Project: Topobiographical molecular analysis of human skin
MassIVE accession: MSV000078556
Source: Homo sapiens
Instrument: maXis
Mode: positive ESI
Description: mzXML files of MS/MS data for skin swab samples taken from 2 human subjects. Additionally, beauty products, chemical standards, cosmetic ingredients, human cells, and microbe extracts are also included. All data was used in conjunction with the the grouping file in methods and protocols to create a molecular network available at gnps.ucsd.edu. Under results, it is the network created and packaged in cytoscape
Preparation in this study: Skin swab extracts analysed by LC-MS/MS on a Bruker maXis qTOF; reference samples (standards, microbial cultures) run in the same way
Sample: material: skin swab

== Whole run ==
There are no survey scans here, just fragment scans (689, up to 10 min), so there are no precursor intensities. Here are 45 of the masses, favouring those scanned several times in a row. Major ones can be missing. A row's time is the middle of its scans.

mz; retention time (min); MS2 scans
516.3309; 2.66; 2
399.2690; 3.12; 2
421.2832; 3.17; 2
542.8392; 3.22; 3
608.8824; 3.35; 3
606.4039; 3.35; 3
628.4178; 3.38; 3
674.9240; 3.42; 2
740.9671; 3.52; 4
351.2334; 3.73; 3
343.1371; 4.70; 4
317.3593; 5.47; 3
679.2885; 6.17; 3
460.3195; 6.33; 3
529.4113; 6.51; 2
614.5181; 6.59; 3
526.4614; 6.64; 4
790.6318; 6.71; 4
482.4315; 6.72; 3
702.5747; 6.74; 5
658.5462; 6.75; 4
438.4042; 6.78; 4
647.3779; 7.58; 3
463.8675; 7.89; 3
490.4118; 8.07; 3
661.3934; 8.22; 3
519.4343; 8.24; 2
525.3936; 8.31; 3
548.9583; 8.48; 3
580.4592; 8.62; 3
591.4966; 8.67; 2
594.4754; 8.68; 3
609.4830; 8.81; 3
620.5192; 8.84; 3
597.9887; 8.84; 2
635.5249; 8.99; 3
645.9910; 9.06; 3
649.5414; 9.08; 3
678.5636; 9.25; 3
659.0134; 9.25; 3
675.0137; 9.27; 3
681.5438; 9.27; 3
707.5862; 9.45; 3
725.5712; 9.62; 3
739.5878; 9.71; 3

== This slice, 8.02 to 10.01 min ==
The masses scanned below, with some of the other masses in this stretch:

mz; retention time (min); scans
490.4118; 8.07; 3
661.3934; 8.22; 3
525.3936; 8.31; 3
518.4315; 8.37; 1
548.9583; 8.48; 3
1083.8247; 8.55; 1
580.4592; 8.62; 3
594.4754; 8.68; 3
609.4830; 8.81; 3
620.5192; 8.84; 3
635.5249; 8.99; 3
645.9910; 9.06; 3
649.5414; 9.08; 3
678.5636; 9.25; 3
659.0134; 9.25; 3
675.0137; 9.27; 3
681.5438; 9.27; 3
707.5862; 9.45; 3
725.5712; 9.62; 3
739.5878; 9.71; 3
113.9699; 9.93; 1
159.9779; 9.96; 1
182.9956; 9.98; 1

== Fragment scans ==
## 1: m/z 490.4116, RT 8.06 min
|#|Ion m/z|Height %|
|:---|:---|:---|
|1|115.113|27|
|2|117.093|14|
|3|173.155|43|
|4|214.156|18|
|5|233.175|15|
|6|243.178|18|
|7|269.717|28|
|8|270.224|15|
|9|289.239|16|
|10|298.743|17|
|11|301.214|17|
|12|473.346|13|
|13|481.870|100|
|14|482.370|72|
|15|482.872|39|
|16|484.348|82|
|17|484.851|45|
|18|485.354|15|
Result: Tentative composition C27H56NO6+. A better scan would help confirm this. Much of the strong signal is not assigned to this ion.

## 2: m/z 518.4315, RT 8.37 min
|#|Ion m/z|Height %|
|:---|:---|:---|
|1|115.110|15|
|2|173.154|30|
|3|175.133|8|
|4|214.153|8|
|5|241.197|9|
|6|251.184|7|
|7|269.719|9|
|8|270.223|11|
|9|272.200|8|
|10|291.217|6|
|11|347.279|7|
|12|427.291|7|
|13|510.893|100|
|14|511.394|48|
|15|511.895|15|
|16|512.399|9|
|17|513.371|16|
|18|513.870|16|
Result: Tentative composition C29H58NO6+. What was isolated is the M+2 isotope of that ion.

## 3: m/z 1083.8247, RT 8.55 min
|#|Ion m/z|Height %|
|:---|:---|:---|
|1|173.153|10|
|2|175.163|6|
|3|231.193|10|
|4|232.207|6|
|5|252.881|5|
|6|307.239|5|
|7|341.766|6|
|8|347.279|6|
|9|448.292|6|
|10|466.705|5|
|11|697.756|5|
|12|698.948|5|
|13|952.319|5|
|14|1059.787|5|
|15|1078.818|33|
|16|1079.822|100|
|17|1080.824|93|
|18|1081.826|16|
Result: Tentative composition C71H112NaO6+. Another ion of the same compound would help confirm this.

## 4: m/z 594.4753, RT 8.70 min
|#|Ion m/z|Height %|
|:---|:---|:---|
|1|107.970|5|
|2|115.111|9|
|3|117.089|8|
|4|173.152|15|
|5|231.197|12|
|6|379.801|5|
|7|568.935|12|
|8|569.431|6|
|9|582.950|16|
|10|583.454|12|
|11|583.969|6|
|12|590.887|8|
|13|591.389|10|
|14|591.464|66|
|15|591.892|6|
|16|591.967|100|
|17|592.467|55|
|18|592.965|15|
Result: Tentative composition C35H64NO6+. A better scan would help confirm this. Much of the strong signal is not assigned to this ion.

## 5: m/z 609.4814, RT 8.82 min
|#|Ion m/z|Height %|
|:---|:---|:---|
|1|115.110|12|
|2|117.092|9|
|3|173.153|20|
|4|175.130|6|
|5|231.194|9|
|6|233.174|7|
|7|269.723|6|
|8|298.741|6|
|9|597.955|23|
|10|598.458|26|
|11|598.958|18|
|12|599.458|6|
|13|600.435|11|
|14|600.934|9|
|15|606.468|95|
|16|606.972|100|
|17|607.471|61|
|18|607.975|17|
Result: Tentative composition C35H65N2O6+. Another ion of the same compound would help confirm this.

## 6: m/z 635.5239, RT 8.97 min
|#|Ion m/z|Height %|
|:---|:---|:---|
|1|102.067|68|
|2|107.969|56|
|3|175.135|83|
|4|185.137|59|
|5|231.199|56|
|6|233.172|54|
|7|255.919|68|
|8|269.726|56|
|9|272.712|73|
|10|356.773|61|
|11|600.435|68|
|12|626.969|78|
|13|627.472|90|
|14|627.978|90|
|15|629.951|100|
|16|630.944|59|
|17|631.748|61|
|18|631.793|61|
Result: Tentative composition C39H71O6+. A better scan would help confirm this.

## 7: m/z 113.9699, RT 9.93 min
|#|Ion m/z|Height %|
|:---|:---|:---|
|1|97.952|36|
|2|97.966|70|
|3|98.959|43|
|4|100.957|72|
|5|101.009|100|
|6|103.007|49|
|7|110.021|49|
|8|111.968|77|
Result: Reads as inorganic or metal-containing ion. A better scan would help confirm this.

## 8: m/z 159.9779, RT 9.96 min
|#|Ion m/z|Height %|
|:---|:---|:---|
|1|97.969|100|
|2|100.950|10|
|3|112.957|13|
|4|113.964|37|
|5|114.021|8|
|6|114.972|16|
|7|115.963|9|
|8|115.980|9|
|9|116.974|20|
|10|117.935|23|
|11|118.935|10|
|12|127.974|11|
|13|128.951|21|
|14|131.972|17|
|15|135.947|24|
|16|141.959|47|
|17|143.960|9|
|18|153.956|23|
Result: Reads as inorganic or metal-containing ion.

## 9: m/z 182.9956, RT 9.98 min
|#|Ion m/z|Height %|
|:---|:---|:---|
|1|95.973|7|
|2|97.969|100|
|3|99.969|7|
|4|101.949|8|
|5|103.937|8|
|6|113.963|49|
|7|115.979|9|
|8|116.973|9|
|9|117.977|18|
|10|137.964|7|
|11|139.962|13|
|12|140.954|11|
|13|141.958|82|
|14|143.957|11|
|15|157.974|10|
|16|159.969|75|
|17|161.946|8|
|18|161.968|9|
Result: Reads as inorganic or metal-containing ion.

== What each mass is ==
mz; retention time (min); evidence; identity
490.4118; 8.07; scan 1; tentatively C27H56NO6+ (the spectrum may be mixed)
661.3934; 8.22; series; probably a PEG-type polymer or detergent, in a series with steps of C2H4O
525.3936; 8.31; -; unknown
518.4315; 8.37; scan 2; perhaps an isotope peak of C29H58NO6+
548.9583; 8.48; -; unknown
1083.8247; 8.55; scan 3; tentatively C71H112NaO6+
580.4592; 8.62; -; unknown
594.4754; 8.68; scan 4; tentatively C35H64NO6+ (the spectrum may be mixed)
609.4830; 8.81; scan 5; tentatively C35H65N2O6+
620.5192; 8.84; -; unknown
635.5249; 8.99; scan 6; tentatively C39H71O6+
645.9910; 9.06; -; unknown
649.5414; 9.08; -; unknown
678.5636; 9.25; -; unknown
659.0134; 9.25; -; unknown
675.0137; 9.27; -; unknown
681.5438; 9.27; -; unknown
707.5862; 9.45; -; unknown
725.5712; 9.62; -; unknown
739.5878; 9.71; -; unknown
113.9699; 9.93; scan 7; probably an inorganic or metal-containing ion
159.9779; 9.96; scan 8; probably an inorganic or metal-containing ion
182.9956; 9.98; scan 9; probably an inorganic or metal-containing ion